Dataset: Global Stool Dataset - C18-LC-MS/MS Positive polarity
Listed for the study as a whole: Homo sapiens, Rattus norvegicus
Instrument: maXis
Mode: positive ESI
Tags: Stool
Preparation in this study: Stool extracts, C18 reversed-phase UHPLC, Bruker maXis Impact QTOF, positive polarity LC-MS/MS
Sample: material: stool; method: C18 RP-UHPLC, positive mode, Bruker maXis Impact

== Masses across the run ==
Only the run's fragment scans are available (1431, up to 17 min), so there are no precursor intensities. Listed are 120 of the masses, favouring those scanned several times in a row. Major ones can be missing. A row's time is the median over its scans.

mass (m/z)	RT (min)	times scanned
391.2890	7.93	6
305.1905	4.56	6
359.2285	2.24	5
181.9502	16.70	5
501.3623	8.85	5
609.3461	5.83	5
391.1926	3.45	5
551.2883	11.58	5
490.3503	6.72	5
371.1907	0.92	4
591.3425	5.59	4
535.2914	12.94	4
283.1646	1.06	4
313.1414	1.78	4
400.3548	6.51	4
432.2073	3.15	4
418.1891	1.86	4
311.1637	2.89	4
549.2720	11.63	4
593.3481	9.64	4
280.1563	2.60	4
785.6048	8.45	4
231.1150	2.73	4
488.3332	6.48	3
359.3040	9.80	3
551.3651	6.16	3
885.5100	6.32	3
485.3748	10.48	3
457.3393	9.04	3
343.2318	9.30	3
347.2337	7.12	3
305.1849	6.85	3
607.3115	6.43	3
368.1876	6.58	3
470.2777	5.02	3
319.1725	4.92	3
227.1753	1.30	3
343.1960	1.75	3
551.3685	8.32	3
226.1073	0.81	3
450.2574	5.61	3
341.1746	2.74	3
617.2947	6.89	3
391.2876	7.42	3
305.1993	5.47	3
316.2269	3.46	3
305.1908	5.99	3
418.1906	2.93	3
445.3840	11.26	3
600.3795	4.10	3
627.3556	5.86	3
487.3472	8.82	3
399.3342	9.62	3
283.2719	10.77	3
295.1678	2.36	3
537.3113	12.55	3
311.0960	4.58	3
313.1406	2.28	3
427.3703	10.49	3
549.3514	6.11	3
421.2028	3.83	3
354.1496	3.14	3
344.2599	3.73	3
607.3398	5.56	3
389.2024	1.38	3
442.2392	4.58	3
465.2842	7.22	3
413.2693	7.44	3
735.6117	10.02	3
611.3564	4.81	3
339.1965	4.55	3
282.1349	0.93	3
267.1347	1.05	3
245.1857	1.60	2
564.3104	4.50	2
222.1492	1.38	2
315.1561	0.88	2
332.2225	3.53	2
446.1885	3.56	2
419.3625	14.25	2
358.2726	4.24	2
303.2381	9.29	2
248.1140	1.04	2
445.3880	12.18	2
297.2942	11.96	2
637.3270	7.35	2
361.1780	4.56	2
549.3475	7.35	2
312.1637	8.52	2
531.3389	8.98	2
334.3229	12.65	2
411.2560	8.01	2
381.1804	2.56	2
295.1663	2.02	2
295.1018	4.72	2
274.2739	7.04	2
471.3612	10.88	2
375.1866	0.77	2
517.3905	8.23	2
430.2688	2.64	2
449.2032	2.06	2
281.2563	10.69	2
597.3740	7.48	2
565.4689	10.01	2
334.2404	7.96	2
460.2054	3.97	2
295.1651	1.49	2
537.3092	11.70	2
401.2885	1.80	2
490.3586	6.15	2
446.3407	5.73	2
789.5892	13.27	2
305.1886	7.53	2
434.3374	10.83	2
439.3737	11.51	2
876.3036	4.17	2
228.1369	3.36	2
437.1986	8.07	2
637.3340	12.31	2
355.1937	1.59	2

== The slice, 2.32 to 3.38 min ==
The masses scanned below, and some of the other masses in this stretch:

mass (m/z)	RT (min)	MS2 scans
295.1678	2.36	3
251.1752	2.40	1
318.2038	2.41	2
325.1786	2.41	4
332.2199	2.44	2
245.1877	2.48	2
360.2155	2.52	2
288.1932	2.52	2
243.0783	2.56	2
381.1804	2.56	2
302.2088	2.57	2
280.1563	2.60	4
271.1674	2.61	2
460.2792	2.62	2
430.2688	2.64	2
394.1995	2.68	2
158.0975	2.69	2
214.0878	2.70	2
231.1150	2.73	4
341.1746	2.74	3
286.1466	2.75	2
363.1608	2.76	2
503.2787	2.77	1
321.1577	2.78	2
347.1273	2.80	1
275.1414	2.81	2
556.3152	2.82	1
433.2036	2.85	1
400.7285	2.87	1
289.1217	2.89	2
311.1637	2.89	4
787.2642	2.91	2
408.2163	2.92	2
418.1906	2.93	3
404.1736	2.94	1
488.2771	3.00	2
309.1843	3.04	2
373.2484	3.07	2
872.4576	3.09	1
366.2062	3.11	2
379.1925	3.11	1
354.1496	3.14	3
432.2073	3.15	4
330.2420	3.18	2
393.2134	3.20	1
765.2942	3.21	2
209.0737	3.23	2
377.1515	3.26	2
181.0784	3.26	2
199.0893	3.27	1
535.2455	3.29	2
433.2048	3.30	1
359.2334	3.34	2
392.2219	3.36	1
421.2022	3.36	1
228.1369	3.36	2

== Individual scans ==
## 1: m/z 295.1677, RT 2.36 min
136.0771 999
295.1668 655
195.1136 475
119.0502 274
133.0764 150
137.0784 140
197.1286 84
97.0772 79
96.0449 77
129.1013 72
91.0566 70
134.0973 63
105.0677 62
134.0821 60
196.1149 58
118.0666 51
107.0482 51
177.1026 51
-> Best ion formula, uncertain: C15H23N2O4+. A better scan would help confirm this.

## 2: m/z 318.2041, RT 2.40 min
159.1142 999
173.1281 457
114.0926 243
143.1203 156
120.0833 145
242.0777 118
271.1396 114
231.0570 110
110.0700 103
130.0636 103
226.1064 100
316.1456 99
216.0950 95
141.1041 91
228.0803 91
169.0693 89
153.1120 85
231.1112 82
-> Best ion formula, uncertain: C14H28N3O5+. A better scan would help confirm this.

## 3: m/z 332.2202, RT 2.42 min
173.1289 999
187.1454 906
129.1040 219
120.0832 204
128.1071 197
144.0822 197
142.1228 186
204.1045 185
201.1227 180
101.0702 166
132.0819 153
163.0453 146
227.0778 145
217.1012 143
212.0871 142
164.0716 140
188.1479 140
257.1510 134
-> Best ion formula, uncertain: C15H30N3O5+. A better scan would help confirm this.

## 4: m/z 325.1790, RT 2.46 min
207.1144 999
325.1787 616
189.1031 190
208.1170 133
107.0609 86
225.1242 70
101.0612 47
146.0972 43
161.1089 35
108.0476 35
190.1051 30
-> Tentative formulas, best first: C13H29N2O5S+, score 0.13.

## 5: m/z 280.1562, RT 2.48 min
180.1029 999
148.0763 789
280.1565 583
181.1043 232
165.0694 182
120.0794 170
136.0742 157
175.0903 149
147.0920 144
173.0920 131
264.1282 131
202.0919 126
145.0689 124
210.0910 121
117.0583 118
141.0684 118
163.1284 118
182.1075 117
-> Tentative formulas, best first: C15H22NO4+, score 0.11.

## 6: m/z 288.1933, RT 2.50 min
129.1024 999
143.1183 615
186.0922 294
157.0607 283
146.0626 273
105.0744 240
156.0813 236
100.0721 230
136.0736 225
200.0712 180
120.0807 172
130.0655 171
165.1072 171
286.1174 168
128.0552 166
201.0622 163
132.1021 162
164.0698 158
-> Composition C13H26N3O4+; not identified further. A better scan would help confirm this. Much of the strong signal is not assigned to this ion.

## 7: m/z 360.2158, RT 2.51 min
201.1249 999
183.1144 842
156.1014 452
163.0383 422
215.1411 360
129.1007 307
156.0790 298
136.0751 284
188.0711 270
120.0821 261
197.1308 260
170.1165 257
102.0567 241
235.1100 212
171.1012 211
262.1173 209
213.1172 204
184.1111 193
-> Likely formula C16H29N3O6 ([M+H]+, ion C16H30N3O6+). A better scan would help confirm this.
Peak formulas, by exact mass:
m/z 129.1007 C6H13N2O+
m/z 136.0751 C8H10NO+
m/z 156.0790 C11H10N+
m/z 156.1014 C8H14NO2+
m/z 163.0383 C9H7O3+
m/z 170.1165 C9H16NO2+ (loss of C7H14N2O4)
m/z 171.1012 C9H15O3+ (loss of C7H15N3O3)
m/z 184.1111 C13H14N+
m/z 188.0711 C11H10NO2+
m/z 197.1308 C15H17+
m/z 262.1173 C13H16N3O3+

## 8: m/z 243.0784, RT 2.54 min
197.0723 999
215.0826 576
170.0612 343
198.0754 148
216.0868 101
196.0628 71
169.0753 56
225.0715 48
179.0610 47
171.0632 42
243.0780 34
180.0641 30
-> Likely calcium adduct ion: CaC10H16N2ONa+.

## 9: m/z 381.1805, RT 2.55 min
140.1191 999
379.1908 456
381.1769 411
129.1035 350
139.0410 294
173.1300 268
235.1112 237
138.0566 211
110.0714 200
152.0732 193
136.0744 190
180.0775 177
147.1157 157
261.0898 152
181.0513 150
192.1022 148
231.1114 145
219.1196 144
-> Best ion formula, uncertain: C22H25N2O4+.
Peak formulas, by exact mass:
m/z 136.0744 C8H10NO+
m/z 147.1157 C11H15+
m/z 192.1022 C11H14NO2+ (loss of C11H11NO2)
m/z 231.1114 C13H15N2O2+ (loss of C9H10O2)
m/z 235.1112 C17H15O+ (loss of C5H10N2O3)
m/z 261.0898 C18H13O2+ (loss of C4H12N2O2)
m/z 381.1769 C22H25N2O4+ (precursor)

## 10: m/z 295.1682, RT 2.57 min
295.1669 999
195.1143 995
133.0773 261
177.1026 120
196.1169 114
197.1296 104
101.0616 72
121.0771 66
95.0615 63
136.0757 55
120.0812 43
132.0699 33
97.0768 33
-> Tentative formulas, best first: C13H28O5P+, score 0.25; C12H27N2O4S+, score 0.09.

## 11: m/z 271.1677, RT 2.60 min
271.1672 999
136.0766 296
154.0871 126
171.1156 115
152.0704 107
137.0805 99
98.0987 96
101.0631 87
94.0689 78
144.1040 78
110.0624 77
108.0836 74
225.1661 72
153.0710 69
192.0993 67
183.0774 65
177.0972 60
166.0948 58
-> Small ions: 154.0871 C8H12NO2+, 136.0766 C8H10NO+. Possible markers: 136.0766 (tyrosine immonium).

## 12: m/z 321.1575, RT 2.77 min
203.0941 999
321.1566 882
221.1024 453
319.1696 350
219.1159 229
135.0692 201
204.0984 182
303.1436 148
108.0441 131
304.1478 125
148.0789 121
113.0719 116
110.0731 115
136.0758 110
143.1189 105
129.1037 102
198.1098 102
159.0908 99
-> Small ions: 113.0719 C5H9N2O+.

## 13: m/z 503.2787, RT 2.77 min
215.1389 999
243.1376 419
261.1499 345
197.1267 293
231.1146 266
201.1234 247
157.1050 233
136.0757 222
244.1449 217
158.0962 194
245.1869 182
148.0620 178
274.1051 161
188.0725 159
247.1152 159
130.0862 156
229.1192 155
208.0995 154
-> Tentative formulas, best first: C24H43N2O7S+, score 0.09. Small ions: 158.0962 C11H12N+.

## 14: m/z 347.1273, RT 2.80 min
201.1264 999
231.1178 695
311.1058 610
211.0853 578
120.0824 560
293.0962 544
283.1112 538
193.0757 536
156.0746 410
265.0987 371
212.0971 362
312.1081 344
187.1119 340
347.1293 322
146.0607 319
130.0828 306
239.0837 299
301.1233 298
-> Mass differences fit 2 H2O to 311.1058, CH2O2 to 301.1233, 3 H2O to 293.0962, CH2O2 + H2O to 283.1112.

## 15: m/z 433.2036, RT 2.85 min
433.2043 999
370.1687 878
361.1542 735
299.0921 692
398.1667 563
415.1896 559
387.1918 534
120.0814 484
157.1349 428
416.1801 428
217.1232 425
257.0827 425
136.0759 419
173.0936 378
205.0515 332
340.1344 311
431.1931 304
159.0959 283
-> Tentative formulas, best first: C25H26FN4O2+, score 0.27. Mass differences fit H2O + NH3 to 398.1667. Small ions: 120.0814 C8H10N+. Possible markers: 120.0814 (phenylalanine immonium).

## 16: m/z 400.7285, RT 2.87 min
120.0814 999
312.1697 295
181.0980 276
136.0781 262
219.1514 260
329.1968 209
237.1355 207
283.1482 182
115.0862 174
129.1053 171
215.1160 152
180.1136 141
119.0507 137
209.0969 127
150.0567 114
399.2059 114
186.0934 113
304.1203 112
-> Small ions: 120.0814 C8H10N+, 115.0862 C5H11N2O+. Possible markers: 120.0814 (phenylalanine immonium).

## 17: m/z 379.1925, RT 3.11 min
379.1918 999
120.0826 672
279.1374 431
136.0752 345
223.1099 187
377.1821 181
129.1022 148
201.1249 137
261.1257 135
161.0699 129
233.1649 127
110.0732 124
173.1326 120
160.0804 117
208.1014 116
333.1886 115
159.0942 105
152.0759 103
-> Mass differences fit CH2O2 to 333.1886. Small ions: 173.1326 C13H17+.

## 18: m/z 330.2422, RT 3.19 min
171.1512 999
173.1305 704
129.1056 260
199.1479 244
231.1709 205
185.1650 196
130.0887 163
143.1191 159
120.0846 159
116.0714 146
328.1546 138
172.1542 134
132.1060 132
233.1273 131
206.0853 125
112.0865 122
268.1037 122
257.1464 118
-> Best ion formula, uncertain: C21H32NO2+. Much of the strong signal is not assigned to this ion.

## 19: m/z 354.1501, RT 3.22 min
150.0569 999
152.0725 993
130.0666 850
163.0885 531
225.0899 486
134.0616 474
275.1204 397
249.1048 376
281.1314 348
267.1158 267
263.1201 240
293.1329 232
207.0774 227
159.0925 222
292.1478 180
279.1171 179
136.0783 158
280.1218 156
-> Mass differences fit C2H5NO2 to 279.1171.

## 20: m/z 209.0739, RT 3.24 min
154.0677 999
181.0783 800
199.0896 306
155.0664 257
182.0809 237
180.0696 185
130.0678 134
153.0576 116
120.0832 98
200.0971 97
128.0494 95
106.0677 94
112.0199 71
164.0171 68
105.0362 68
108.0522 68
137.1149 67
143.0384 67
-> Mass differences fit CO to 181.0783.

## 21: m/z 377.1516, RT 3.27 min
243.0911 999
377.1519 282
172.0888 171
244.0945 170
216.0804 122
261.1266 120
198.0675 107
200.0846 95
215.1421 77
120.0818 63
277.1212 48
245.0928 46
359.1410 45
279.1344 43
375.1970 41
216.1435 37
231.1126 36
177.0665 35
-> Tentative formulas, best first: C19H25N2O4S+, score 0.53. Top candidate: [M+H]+ of C19H24N2O4S. If C19H25N2O4S+: fragment formulas: 359.1410 C19H23N2O3S+, 261.1266 C11H21N2O3S+, 243.0911 C17H11N2+, 216.0804 C16H10N+, 215.1421 C15H19O+, 120.0818 C8H10N+.

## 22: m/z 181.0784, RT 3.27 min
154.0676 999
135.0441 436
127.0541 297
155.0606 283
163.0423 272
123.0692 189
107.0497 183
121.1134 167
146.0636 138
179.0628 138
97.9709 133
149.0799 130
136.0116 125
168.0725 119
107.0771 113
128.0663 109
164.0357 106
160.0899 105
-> Mass differences fit HCN to 154.0676, C2H2O3 to 107.0771.

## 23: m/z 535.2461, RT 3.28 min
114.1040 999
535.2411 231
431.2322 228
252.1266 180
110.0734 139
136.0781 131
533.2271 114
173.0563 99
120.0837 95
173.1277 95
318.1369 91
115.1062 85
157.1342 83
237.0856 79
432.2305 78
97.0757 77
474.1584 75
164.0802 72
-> Small ions: 157.1342 C8H17N2O+, 97.0757 C5H9N2+.

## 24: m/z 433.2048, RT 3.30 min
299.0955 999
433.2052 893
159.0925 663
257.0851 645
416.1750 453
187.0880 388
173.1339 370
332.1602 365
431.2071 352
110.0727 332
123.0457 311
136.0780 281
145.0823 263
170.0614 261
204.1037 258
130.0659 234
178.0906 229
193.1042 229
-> Mass differences fit NH3 to 416.1750. Small ions: 130.0659 C9H8N+. Possible markers: 130.0659 (indole methylene).

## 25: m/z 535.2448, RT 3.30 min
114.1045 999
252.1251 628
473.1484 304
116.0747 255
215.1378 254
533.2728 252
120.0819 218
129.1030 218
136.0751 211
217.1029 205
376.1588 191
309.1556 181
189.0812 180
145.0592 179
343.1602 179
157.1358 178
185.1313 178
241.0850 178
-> Small ions: 145.0592 C5H9N2O3+, 129.1030 C6H13N2O+.

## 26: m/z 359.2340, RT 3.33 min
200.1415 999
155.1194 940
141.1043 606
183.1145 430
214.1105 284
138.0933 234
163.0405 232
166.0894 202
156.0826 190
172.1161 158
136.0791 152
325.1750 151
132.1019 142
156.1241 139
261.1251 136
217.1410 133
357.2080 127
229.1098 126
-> Unknown.

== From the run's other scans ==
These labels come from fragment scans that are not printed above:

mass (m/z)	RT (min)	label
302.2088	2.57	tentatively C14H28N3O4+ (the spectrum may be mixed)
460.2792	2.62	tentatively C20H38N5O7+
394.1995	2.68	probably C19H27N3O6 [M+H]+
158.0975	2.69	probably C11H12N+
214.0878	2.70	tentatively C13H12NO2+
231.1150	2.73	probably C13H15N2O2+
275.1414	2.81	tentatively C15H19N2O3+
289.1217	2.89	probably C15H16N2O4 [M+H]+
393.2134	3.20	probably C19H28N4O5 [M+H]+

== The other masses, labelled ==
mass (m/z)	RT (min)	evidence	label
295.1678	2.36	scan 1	tentatively C15H23N2O4+
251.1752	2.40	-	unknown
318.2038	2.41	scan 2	tentatively C14H28N3O5+
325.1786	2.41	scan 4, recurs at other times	unknown (perhaps background, or a peak's tail)
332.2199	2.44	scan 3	tentatively C15H30N3O5+
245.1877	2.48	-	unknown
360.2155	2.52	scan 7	probably C16H29N3O6 [M+H]+
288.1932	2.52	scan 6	probably C13H26N3O4+ (the spectrum may be mixed)
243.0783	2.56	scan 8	probably a calcium adduct ion
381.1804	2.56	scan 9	tentatively C22H25N2O4+
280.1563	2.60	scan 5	unknown
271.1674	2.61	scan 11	unknown
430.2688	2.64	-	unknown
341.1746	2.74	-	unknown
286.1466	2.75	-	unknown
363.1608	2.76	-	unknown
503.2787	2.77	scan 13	unknown
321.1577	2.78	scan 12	unknown
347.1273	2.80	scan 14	unknown
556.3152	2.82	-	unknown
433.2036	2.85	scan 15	unknown
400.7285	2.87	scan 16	unknown
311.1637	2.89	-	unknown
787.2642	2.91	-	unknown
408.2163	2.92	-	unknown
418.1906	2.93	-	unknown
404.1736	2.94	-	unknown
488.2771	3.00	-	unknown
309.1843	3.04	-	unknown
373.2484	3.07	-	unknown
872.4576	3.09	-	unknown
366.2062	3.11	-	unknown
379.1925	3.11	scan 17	unknown
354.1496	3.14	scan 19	unknown
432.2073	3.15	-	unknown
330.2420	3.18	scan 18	tentatively C21H32NO2+ (the spectrum may be mixed)
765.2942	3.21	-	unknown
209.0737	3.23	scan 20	unknown
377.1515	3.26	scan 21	unknown
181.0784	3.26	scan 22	unknown
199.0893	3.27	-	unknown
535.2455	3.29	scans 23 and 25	unknown
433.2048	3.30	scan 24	unknown
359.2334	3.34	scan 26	unknown
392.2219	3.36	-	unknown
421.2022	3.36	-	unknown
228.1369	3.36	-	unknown